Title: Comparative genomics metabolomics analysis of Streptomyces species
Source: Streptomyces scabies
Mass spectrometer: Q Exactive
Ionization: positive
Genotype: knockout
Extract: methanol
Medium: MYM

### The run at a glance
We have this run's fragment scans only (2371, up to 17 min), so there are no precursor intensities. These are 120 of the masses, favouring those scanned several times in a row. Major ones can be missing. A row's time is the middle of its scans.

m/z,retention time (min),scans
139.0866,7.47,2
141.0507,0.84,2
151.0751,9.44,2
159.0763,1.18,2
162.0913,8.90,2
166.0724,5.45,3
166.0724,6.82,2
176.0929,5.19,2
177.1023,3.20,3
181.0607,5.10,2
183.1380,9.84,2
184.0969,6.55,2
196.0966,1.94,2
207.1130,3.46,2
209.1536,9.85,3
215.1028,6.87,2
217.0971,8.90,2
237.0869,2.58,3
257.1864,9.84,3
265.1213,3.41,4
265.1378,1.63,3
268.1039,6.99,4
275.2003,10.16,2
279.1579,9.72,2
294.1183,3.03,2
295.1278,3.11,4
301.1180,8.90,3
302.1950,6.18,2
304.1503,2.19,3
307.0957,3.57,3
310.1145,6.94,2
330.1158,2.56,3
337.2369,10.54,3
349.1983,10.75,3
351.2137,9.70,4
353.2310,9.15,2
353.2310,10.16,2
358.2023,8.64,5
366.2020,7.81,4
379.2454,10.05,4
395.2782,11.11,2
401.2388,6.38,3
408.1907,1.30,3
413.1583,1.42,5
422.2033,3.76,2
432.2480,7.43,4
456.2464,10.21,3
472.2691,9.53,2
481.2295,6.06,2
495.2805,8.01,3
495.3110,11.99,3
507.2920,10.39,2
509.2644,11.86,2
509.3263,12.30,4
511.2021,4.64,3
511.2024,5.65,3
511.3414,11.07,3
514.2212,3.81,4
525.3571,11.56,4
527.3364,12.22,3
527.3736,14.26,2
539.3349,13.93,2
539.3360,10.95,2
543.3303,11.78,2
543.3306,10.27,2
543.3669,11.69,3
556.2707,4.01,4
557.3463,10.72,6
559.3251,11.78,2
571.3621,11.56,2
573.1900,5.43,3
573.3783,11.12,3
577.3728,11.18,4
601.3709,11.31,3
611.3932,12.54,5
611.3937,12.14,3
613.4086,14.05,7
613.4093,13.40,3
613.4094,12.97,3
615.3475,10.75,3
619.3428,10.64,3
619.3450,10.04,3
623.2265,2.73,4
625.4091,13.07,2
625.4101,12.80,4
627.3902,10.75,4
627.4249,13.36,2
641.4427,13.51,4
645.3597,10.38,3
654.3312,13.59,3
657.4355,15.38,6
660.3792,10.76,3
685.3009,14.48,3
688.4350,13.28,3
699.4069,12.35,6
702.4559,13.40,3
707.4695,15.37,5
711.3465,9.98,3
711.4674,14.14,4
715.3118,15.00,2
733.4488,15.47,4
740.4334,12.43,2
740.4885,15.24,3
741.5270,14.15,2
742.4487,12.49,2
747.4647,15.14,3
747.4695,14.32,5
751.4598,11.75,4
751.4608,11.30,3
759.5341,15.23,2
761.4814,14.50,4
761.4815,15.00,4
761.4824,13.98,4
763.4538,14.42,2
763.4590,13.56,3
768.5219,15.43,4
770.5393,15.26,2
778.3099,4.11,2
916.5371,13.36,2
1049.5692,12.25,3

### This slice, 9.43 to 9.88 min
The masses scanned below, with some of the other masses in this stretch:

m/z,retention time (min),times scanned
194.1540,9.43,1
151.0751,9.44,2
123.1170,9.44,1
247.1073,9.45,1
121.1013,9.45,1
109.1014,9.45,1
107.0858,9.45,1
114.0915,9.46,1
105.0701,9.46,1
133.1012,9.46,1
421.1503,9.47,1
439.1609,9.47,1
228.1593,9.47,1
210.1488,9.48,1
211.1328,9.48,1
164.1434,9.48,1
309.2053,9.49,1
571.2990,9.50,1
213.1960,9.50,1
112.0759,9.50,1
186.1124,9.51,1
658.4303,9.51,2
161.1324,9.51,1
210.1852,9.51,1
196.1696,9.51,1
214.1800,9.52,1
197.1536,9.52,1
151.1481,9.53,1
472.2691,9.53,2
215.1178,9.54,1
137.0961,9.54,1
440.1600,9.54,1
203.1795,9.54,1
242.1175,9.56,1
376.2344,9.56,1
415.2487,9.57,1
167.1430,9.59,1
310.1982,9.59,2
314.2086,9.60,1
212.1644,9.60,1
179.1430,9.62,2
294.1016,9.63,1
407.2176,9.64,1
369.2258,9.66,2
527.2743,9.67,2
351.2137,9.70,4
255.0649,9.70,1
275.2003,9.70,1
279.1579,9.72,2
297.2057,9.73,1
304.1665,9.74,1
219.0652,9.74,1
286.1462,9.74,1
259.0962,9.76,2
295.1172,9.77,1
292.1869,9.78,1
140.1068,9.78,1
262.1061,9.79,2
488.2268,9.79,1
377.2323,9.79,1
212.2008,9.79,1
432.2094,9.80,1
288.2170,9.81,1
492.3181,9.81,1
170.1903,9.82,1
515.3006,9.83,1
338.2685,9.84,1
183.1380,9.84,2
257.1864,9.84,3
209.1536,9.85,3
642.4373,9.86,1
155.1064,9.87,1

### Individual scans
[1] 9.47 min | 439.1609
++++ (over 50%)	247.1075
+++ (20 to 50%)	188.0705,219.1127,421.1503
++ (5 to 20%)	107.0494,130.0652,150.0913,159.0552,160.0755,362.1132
[M+H]+ of C22H22N4O6; a weak lead is O-thaxtomin A, CN1C(=O)C(O)(Cc2ccccc2O)N(C)C(=O)C1Cc1c[nH]c2cccc([N+](=O)[O-])c12 or something close to it. Estimated probability 0.51. Likely class: Carboxylic acids and derivatives.
Assigned peaks: 107.0494 = C7H7O+ | 130.0652 = C9H8N+ | 150.0913 = C9H12NO+ | 159.0552 = C9H7N2O+ | 160.0755 = C10H10NO+ | 188.0705 = C11H10NO2+ | 219.1127 = C12H15N2O2+ | 247.1075 = C13H15N2O3+ | 362.1132 = C20H16N3O4+ (loss of C2H7NO2) | 421.1503 = C22H21N4O5+ (loss of H2O)

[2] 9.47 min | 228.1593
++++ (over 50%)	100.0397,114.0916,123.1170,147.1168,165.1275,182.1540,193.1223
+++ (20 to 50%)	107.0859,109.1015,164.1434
Composition C12H22NO3+; not identified further. Estimated probability 1.00.
Assigned peaks: 100.0397 = C4H6NO2+ | 107.0859 = C8H11+ | 109.1015 = C8H13+ | 114.0916 = C6H12NO+ | 123.1170 = C9H15+ | 147.1168 = C11H15+ | 164.1434 = C11H18N+ (loss of CH2O2 + H2O) | 165.1275 = C11H17O+ (loss of CH5NO2) | 182.1540 = C11H20NO+ (loss of CH2O2) | 193.1223 = C12H17O2+ (loss of H2O + NH3)

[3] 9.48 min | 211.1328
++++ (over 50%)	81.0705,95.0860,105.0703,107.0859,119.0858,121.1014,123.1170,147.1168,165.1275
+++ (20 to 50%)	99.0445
Losses from the precursor: CH2O2 to 165.1275, CH2O2 + H2O to 147.1168. Fragments with one fitting formula: 165.1275 C11H17O+, 147.1168 C11H15+, 123.1170 C9H15+, 121.1014 C9H13+, 119.0858 C9H11+, 107.0859 C8H11+, 105.0703 C8H9+, 99.0445 C5H7O2+, 95.0860 C7H11+, 81.0705 C6H9+.

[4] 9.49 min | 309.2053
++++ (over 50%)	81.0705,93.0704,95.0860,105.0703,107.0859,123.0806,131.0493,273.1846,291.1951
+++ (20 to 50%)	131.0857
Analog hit: Dihydroartemisinin | CC1CCC2C(C)C(O)OC3OC4(C)CCC1C32OO4 | [M+H-H2O]+ | delta +42.0470 | +C3H6. That gives C18H29O4+. The scaffold is a hypothesis.
Assigned peaks: 81.0705 = C6H9+ | 93.0704 = C7H9+ | 95.0860 = C7H11+ | 105.0703 = C8H9+ | 107.0859 = C8H11+ | 123.0806 = C8H11O+ | 131.0857 = C10H11+ | 273.1846 = C18H25O2+ (loss of 2 H2O) | 291.1951 = C18H27O3+ (loss of H2O)

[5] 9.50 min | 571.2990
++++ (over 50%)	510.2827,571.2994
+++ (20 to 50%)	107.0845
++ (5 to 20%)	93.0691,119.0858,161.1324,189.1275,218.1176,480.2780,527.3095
[M+Na]+ of C29H44N2O8; a weak lead is COC1CCC=C(C)C(=O)Nc2cc(O)c(C)c(c2)C(O)C(C)CC(OC)C(O)C(C)C=C(C)C1OC(N)=O or something close to it. Estimated probability 0.51.
Assigned peaks: 93.0691 = C7H9+ | 119.0858 = C9H11+ | 161.1324 = C12H17+ | 189.1275 = C13H17O+ | 218.1176 = C13H16NO2+ | 510.2827 = C28H41NNaO6+ (loss of CH3NO2) | 527.3095 = C28H44N2NaO6+ (loss of CO2) | 571.2994 = precursor

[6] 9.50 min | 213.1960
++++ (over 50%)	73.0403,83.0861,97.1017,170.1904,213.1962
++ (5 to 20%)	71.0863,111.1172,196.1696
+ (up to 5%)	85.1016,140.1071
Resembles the [M+H]+ spectrum of a known compound (CCCC1CCC2C(CCC(O)C2C)N1, m/z 212.2009); the precursor differs by +N -CH. Ion C12H25N2O+, neutral C12H24N2O.
Assigned peaks: 71.0863 = C5H11+ | 73.0403 = C2H5N2O+ | 83.0861 = C6H11+ | 85.1016 = C6H13+ | 97.1017 = C7H13+ | 111.1172 = C8H15+ | 170.1904 = C11H24N+ (loss of HNCO) | 213.1962 = precursor

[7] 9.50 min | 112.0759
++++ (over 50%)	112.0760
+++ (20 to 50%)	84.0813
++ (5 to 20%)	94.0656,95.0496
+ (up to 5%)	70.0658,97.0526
Composition C6H10NO+; not identified further. Estimated probability 1.00.
Assigned peaks: 84.0813 = C5H10N+ (loss of CO) | 94.0656 = C6H8N+ (loss of H2O) | 95.0496 = C6H7O+ (loss of NH3) | 112.0760 = precursor

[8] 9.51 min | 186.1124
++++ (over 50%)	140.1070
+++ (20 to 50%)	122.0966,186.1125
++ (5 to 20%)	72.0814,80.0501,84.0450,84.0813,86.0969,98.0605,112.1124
Composition C9H16NO3+; not identified further. Estimated probability 1.00.
Assigned peaks: 72.0814 = C4H10N+ | 80.0501 = C5H6N+ | 84.0450 = C4H6NO+ | 84.0813 = C5H10N+ | 86.0969 = C5H12N+ | 98.0605 = C5H8NO+ (loss of C4H8O2) | 112.1124 = C7H14N+ (loss of C2H2O3) | 122.0966 = C8H12N+ (loss of CH2O2 + H2O) | 140.1070 = C8H14NO+ (loss of CH2O2) | 186.1125 = precursor

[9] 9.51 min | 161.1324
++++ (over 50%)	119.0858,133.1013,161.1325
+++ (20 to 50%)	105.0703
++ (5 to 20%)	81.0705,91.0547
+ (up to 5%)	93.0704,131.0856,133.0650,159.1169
Composition C12H17+; not identified further. Estimated probability 1.00.
Assigned peaks: 81.0705 = C6H9+ (loss of C6H8) | 91.0547 = C7H7+ (loss of C5H10) | 93.0704 = C7H9+ (loss of C5H8) | 105.0703 = C8H9+ (loss of C4H8) | 119.0858 = C9H11+ (loss of C3H6) | 131.0856 = C10H11+ (loss of C2H6) | 133.1013 = C10H13+ (loss of C2H4) | 161.1325 = precursor

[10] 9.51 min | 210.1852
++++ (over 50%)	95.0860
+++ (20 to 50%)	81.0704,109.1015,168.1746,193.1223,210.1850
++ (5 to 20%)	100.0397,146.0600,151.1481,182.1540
Ion C13H24NO+, likely [M+H]+ of C13H23NO; structure open. Estimated probability 0.81.
Structure candidates for C13H23NO [M+H]+, most likely first: N-[(2E,4E)-undeca-2,4-dienyl]acetamide, CCCCCCC=CC=CCNC(C)=O, p=47% | something else, p=53%
Assigned peaks: 81.0704 = C6H9+ | 95.0860 = C7H11+ | 109.1015 = C8H13+ | 151.1481 = C11H19+ (loss of C2H5NO) | 168.1746 = C11H22N+ (loss of C2H2O) | 182.1540 = C11H20NO+ (loss of C2H4) | 210.1850 = precursor

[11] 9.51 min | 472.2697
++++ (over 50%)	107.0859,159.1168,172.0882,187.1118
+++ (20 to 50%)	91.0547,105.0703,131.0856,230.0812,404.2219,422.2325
Composition C27H38NO6+; not identified further. Estimated probability 0.97.
Assigned peaks: 91.0547 = C7H7+ | 105.0703 = C8H9+ | 107.0859 = C8H11+ | 131.0856 = C10H11+ | 159.1168 = C12H15+ | 172.0882 = C12H12O+• | 187.1118 = C13H15O+ | 230.0812 = C13H12NO3+ | 404.2219 = C26H30NO3+ | 422.2325 = C26H32NO4+

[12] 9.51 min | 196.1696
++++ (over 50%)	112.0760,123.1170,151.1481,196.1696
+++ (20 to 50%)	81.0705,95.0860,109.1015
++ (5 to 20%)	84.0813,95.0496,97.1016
Comes out with scan 6, and together they fit one molecule, C12H24N2O, as [M+H]+ there and [M+H-NH3]+ here. So this ion is probably C12H22NO+.
Assigned peaks: 81.0705 = C6H9+ | 84.0813 = C5H10N+ | 95.0496 = C6H7O+ | 95.0860 = C7H11+ | 97.1016 = C7H13+ (loss of C5H9NO) | 109.1015 = C8H13+ (loss of C4H9NO) | 112.0760 = C6H10NO+ (loss of C6H12) | 123.1170 = C9H15+ (loss of C3H7NO) | 151.1481 = C11H19+ (loss of CH3NO) | 196.1696 = precursor

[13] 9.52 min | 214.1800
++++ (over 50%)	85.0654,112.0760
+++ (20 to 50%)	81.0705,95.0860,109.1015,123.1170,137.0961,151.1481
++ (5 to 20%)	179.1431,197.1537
Composition C12H24NO2+; not identified further. Estimated probability 0.98.
Assigned peaks: 81.0705 = C6H9+ | 85.0654 = C5H9O+ | 95.0860 = C7H11+ | 109.1015 = C8H13+ | 112.0760 = C6H10NO+ | 123.1170 = C9H15+ (loss of C3H9NO2) | 137.0961 = C9H13O+ | 151.1481 = C11H19+ (loss of CH5NO2) | 179.1431 = C12H19O+ (loss of H2O + NH3) | 197.1537 = C12H21O2+ (loss of NH3)

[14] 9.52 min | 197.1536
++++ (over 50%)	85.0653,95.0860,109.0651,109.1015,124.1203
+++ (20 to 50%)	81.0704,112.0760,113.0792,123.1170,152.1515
Composition C12H21O2+; not identified further. Estimated probability 1.00.
Assigned peaks: 81.0704 = C6H9+ | 85.0653 = C5H9O+ | 95.0860 = C7H11+ | 109.0651 = C7H9O+ (loss of C5H12O) | 109.1015 = C8H13+ (loss of C4H8O2) | 123.1170 = C9H15+ (loss of C3H6O2)

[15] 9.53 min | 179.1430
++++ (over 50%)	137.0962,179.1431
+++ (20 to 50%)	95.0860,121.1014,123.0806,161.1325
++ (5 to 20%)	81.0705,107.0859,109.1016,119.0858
Composition C12H19O+; not identified further. Estimated probability 1.00.
Assigned peaks: 81.0705 = C6H9+ (loss of C6H10O) | 95.0860 = C7H11+ (loss of C5H8O) | 107.0859 = C8H11+ (loss of C4H8O) | 109.1016 = C8H13+ (loss of C4H6O) | 119.0858 = C9H11+ (loss of C3H8O) | 121.1014 = C9H13+ (loss of C3H6O) | 123.0806 = C8H11O+ (loss of C4H8) | 137.0962 = C9H13O+ (loss of C3H6) | 161.1325 = C12H17+ (loss of H2O) | 179.1431 = precursor

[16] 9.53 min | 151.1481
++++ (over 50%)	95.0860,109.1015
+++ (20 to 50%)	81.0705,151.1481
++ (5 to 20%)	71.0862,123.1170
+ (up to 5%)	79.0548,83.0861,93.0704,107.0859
Composition C11H19+; not identified further. Estimated probability 1.00.
Assigned peaks: 71.0862 = C5H11+ (loss of C6H8) | 81.0705 = C6H9+ (loss of C5H10) | 95.0860 = C7H11+ (loss of C4H8) | 109.1015 = C8H13+ (loss of C3H6) | 123.1170 = C9H15+ (loss of C2H4) | 151.1481 = precursor

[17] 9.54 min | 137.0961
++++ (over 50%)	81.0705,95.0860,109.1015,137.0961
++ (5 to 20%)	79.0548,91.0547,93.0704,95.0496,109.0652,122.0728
Composition C9H13O+; not identified further. Estimated probability 1.00.
Assigned peaks: 79.0548 = C6H7+ (loss of C3H6O) | 81.0705 = C6H9+ (loss of C3H4O) | 91.0547 = C7H7+ (loss of C2H6O) | 93.0704 = C7H9+ (loss of C2H4O) | 95.0496 = C6H7O+ (loss of C3H6) | 95.0860 = C7H11+ (loss of C2H2O) | 109.0652 = C7H9O+ (loss of C2H4) | 109.1015 = C8H13+ (loss of CO) | 122.0728 = C8H10O+• | 137.0961 = precursor

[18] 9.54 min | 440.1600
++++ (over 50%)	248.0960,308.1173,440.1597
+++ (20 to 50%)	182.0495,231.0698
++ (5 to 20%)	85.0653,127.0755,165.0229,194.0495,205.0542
Ion formula probably C18H26N5O6S+. Estimated probability 0.51.
Assigned peaks: 85.0653 = C5H9O+ | 127.0755 = C7H11O2+ | 165.0229 = C6H5N4S+ | 182.0495 = C6H8N5S+ | 440.1597 = precursor

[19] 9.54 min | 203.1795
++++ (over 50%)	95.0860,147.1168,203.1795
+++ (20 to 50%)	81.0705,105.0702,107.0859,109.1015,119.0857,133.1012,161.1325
Precursor ion composition C15H23+; no structure assigned.
Assigned peaks: 81.0705 = C6H9+ | 95.0860 = C7H11+ | 105.0702 = C8H9+ (loss of C7H14) | 107.0859 = C8H11+ (loss of C7H12) | 109.1015 = C8H13+ (loss of C7H10) | 119.0857 = C9H11+ (loss of C6H12) | 133.1012 = C10H13+ (loss of C5H10) | 147.1168 = C11H15+ (loss of C4H8) | 161.1325 = C12H17+ (loss of C3H6) | 203.1795 = precursor

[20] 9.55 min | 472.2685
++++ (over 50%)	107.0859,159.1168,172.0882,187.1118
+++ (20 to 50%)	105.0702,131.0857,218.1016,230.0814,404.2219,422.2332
Composition C27H38NO6+; not identified further. Estimated probability 0.97.
Assigned peaks: 105.0702 = C8H9+ | 107.0859 = C8H11+ | 131.0857 = C10H11+ | 159.1168 = C12H15+ | 172.0882 = C12H12O+• | 187.1118 = C13H15O+ | 230.0814 = C13H12NO3+ | 404.2219 = C26H30NO3+ | 422.2332 = C26H32NO4+

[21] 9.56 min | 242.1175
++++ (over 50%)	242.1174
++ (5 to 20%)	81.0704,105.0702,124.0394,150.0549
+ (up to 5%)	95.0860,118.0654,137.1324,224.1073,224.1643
Composition C15H16NO2+; not identified further. Estimated probability 1.00.
Assigned peaks: 81.0704 = C6H9+ | 95.0860 = C7H11+ | 105.0702 = C8H9+ | 118.0654 = C8H8N+ | 124.0394 = C6H6NO2+ | 150.0549 = C8H8NO2+ (loss of C7H8) | 224.1073 = C15H14NO+ (loss of H2O) | 242.1174 = precursor

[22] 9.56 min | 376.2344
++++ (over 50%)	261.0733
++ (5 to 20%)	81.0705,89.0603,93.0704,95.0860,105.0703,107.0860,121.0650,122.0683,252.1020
Fragments with one fitting formula: 121.0650 C8H9O+, 107.0860 C8H11+, 105.0703 C8H9+, 95.0860 C7H11+, 93.0704 C7H9+, 89.0603 C4H9O2+, 81.0705 C6H9+.

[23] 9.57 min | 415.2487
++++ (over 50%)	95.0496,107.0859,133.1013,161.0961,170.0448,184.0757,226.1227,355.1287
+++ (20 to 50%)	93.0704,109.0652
Fragments with one fitting formula: 133.1013 C10H13+, 109.0652 C7H9O+, 107.0859 C8H11+, 95.0496 C6H7O+, 93.0704 C7H9+.

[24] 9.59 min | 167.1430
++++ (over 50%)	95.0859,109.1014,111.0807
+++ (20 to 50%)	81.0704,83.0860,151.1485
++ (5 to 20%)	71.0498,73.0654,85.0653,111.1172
Composition C11H19O+; not identified further. Estimated probability 1.00.
Assigned peaks: 71.0498 = C4H7O+ (loss of C7H12) | 73.0654 = C4H9O+ (loss of C7H10) | 81.0704 = C6H9+ (loss of C5H10O) | 83.0860 = C6H11+ (loss of C5H8O) | 85.0653 = C5H9O+ (loss of C6H10) | 95.0859 = C7H11+ (loss of C4H8O) | 109.1014 = C8H13+ (loss of C3H6O) | 111.0807 = C7H11O+ (loss of C4H8) | 111.1172 = C8H15+ (loss of C3H4O)

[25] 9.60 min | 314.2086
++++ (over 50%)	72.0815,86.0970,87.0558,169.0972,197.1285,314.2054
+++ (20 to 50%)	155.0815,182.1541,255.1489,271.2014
Fragments with one fitting formula: 169.0972 C8H13N2O2+, 155.0815 C7H11N2O2+, 87.0558 C3H7N2O+, 86.0970 C5H12N+, 72.0815 C4H10N+. Possible markers: 86.0970 (leucine or isoleucine immonium).

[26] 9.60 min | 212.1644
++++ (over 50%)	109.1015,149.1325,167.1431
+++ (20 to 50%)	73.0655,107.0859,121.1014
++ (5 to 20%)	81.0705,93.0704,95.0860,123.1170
Composition C12H22NO2+; not identified further. Estimated probability 1.00.
Assigned peaks: 73.0655 = C4H9O+ | 81.0705 = C6H9+ | 93.0704 = C7H9+ | 95.0860 = C7H11+ | 107.0859 = C8H11+ | 109.1015 = C8H13+ | 121.1014 = C9H13+ (loss of C3H9NO2) | 123.1170 = C9H15+ (loss of C3H7NO2) | 149.1325 = C11H17+ (loss of CH5NO2) | 167.1431 = C11H19O+ (loss of CH3NO)

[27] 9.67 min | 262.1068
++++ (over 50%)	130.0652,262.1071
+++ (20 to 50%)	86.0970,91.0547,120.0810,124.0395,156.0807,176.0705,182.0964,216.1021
Composition C14H16NO4+; not identified further. Estimated probability 0.94.
Assigned peaks: 91.0547 = C7H7+ | 120.0810 = C8H10N+ | 124.0395 = C6H6NO2+ | 130.0652 = C9H8N+ | 156.0807 = C11H10N+ | 176.0705 = C10H10NO2+ (loss of C4H6O2) | 182.0964 = C13H12N+ (loss of CH4O4) | 216.1021 = C13H14NO2+ (loss of CH2O2) | 262.1071 = precursor

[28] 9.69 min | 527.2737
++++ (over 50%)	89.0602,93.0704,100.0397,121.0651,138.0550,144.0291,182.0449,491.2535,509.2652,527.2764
Ion C29H39N2O7+, likely [M+H]+ of C29H38N2O7; structure open. Estimated probability 0.95.
Structure candidates for C29H38N2O7 [M+H]+, most likely first: 10-epi-hydroxymaltophilin, CCC1CC2CC3C4CC=CC(=O)NCCC(O)C5NC(=O)C(=C(O)C=CC4CC(=O)C3C2(O)C1C)C5=O, p=12% | something else, p=88%
Assigned peaks: 93.0704 = C7H9+ | 100.0397 = C4H6NO2+ | 121.0651 = C8H9O+ | 138.0550 = C7H8NO2+ | 144.0291 = C5H6NO4+ | 182.0449 = C8H8NO4+ | 491.2535 = C29H35N2O5+ (loss of 2 H2O) | 509.2652 = C29H37N2O6+ (loss of H2O) | 527.2764 = precursor

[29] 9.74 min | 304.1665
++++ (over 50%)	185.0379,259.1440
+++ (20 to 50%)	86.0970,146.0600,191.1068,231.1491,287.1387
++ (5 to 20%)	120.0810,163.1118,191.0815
Ion C16H22N3O3+, likely [M+H]+ of C16H21N3O3; structure open. This scan alone may not settle the call. Estimated probability 0.79.
Assigned peaks: 86.0970 = C5H12N+ | 120.0810 = C8H10N+ | 146.0600 = C9H8NO+ | 163.1118 = C11H15O+ | 191.0815 = C10H11N2O2+ | 191.1068 = C12H15O2+ | 231.1491 = C14H19N2O+ (loss of C2H3NO2) | 259.1440 = C15H19N2O2+ (loss of CH3NO) | 287.1387 = C16H19N2O3+ (loss of NH3)

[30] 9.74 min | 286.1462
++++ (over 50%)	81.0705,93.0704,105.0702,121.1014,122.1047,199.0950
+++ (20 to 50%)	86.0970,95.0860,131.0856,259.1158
Fragments with one fitting formula: 121.1014 C9H13+, 105.0702 C8H9+, 95.0860 C7H11+, 93.0704 C7H9+, 86.0970 C5H12N+, 81.0705 C6H9+.

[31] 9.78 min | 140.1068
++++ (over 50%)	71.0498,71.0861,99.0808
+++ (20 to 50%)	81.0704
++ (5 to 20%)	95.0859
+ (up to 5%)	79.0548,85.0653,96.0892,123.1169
Composition C8H14NO+; not identified further. Estimated probability 0.99.
Assigned peaks: 71.0498 = C4H7O+ (loss of C4H7N) | 71.0861 = C5H11+ (loss of C3H3NO) | 81.0704 = C6H9+ (loss of C2H5NO) | 85.0653 = C5H9O+ (loss of C3H5N) | 95.0859 = C7H11+ (loss of CH3NO) | 99.0808 = C6H11O+ (loss of C2H3N)

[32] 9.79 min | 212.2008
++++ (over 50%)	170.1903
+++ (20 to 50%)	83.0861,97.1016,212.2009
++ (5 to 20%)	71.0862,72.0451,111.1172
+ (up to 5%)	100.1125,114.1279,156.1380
Ion C13H26NO+, likely [M+H]+ of C13H25NO; structure open. Estimated probability 0.92.
Structure candidates for C13H25NO [M+H]+, most likely first: N-undec-10-enylacetamide, C=CCCCCCCCCCNC(C)=O, p=45% | something else, p=55%
Assigned peaks: 71.0862 = C5H11+ | 72.0451 = C3H6NO+ | 83.0861 = C6H11+ | 97.1016 = C7H13+ | 111.1172 = C8H15+ | 114.1279 = C7H16N+ (loss of C6H10O) | 170.1903 = C11H24N+ (loss of C2H2O) | 212.2009 = precursor

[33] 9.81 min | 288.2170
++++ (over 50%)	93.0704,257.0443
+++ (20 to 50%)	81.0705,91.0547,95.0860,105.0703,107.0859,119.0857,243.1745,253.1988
Ion C15H30NO4+, likely [M+NH4]+ of C15H26O4; structure open. Estimated probability 0.91.
Assigned peaks: 81.0705 = C6H9+ | 91.0547 = C7H7+ | 93.0704 = C7H9+ | 95.0860 = C7H11+ | 105.0703 = C8H9+ | 107.0859 = C8H11+ | 119.0857 = C9H11+

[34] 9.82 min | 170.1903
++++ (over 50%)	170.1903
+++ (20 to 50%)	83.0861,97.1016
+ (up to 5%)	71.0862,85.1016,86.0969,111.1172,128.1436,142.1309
Composition C11H24N+; not identified further. Estimated probability 1.00.
Assigned peaks: 71.0862 = C5H11+ (loss of C6H13N) | 83.0861 = C6H11+ (loss of C5H13N) | 97.1016 = C7H13+ (loss of C4H11N) | 111.1172 = C8H15+ (loss of C3H9N) | 128.1436 = C8H18N+ (loss of C3H6) | 170.1903 = precursor

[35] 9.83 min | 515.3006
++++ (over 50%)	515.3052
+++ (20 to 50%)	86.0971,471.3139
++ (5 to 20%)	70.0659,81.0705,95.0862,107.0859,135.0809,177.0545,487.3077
Losses from the precursor: CO to 487.3077. Fragments with one fitting formula: 135.0809 C9H11O+, 107.0859 C8H11+, 95.0862 C7H11+, 86.0971 C5H12N+, 81.0705 C6H9+. Possible markers: 86.0971 (leucine or isoleucine immonium).

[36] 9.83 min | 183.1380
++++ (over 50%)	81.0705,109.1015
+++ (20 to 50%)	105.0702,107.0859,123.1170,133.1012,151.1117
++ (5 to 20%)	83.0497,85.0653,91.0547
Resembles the [M+H-H2O]+ spectrum of 3-hydroxy-4-decenoic acid (CCCCCC=CC(O)CC(=O)O, m/z 169.1223); the precursor differs by +CH2. Ion formula C11H19O2+. Suggests one more CH2 (methylated form or homolog).
Assigned peaks: 81.0705 = C6H9+ | 83.0497 = C5H7O+ | 85.0653 = C5H9O+ (loss of C6H10O) | 91.0547 = C7H7+ | 105.0702 = C8H9+ | 107.0859 = C8H11+ (loss of C3H8O2) | 109.1015 = C8H13+ (loss of C3H6O2) | 123.1170 = C9H15+ (loss of C2H4O2) | 133.1012 = C10H13+ | 151.1117 = C10H15O+ (loss of CH4O)

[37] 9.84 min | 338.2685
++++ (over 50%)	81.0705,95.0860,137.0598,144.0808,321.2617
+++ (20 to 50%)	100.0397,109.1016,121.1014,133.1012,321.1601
Composition C20H36NO3+; not identified further. Estimated probability 0.98.
Assigned peaks: 81.0705 = C6H9+ | 95.0860 = C7H11+ | 109.1016 = C8H13+ | 121.1014 = C9H13+ | 133.1012 = C10H13+ | 137.0598 = C8H9O2+

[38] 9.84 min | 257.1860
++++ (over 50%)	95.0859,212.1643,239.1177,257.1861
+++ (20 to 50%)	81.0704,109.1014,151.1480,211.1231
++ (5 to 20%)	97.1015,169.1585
Ion C13H25N2O3+, likely [M+H]+ of C13H24N2O3; structure open. Estimated probability 0.93.
Assigned peaks: 81.0704 = C6H9+ | 95.0859 = C7H11+ | 97.1015 = C7H13+ | 109.1014 = C8H13+ | 151.1480 = C11H19+ | 169.1585 = C11H21O+ (loss of C2H4N2O2) | 212.1643 = C12H22NO2+ (loss of CH3NO) | 257.1861 = precursor

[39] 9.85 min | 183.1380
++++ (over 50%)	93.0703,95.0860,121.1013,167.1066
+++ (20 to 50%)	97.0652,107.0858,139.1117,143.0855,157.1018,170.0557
Composition C11H19O2+; not identified further. Estimated probability 0.99.
Assigned peaks: 93.0703 = C7H9+ (loss of C4H10O2) | 95.0860 = C7H11+ (loss of C4H8O2) | 97.0652 = C6H9O+ (loss of C5H10O) | 107.0858 = C8H11+ (loss of C3H8O2) | 121.1013 = C9H13+ (loss of C2H6O2) | 139.1117 = C9H15O+ (loss of C2H4O) | 167.1066 = C10H15O2+ (loss of CH4)

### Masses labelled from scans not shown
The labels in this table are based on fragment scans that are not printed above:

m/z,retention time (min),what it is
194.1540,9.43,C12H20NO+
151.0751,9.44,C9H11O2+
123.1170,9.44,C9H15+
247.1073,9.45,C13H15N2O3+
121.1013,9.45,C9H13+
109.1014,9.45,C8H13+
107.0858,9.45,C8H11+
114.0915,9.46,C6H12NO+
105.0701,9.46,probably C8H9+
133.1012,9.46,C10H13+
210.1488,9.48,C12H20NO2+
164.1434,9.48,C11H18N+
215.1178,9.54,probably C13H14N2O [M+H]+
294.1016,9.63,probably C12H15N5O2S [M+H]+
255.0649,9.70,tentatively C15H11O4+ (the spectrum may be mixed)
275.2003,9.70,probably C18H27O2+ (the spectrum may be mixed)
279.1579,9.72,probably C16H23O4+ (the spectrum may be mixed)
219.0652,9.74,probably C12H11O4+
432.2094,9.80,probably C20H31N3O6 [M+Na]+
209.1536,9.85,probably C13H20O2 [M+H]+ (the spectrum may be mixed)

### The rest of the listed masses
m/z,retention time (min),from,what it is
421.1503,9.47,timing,probably [M+H-H2O]+ of the molecule that gives 439.1609 (tentatively O-thaxtomin A or an isomer)
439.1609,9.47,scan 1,"tentatively O-thaxtomin A or an isomer, C22H22N4O6 [M+H]+"
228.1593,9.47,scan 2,C12H22NO3+
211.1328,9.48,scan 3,unassigned
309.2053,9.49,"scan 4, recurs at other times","C18H29O4+ (perhaps background, or a peak's tail)"
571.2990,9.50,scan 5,"tentatively COC1CCC=C(C)C(=O)Nc2cc(O)c(C)c(c2)C(O)C(C)CC(OC)C(O)C(C)C=C(C)C1OC(N)=O or an isomer, C29H44N2O8 [M+Na]+"
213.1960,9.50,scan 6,probably C12H24N2O [M+H]+
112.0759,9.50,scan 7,C6H10NO+
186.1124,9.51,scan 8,C9H16NO3+
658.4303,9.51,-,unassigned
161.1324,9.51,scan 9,C12H17+
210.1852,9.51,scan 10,probably C13H23NO [M+H]+
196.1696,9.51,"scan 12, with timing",probably [M+H-NH3]+ of the molecule that gives 213.1960 (C12H24N2O)
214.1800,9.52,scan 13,C12H24NO2+
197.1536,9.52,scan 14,C12H21O2+
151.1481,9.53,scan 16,C11H19+
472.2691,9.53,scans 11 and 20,C27H38NO6+
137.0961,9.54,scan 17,C9H13O+
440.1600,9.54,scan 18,tentatively C18H26N5O6S+
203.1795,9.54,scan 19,C15H23+
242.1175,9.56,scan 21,C15H16NO2+
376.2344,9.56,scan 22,unassigned
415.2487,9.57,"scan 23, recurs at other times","unassigned (perhaps background, or a peak's tail)"
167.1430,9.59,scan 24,C11H19O+
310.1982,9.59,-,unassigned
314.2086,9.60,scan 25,unassigned
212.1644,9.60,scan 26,C12H22NO2+
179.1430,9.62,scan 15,C12H19O+
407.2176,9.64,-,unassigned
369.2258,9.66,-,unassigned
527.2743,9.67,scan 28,probably C29H38N2O7 [M+H]+
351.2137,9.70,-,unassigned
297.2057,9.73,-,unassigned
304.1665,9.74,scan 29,probably C16H21N3O3 [M+H]+
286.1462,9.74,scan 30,unassigned
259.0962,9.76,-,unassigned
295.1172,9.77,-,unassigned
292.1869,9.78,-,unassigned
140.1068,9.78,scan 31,C8H14NO+
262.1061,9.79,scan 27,C14H16NO4+
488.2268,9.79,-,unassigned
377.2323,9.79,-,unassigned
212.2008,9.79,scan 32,probably C13H25NO [M+H]+
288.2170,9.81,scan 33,probably C15H26O4 [M+NH4]+
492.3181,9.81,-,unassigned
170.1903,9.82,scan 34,C11H24N+
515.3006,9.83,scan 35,unassigned
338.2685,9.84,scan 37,C20H36NO3+
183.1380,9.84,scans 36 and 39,C11H19O2+
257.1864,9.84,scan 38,probably C13H24N2O3 [M+H]+
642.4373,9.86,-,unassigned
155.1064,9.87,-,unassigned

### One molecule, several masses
- At 9.47 min, 2 masses probably come from one molecule, tentatively O-thaxtomin A or an isomer (C22H22N4O6): 439.1609 [M+H]+ and 421.1503 [M+H-H2O]+.
- At 9.50 min, 2 masses probably come from one molecule, C12H24N2O: 213.1960 [M+H]+ and 196.1696 [M+H-NH3]+.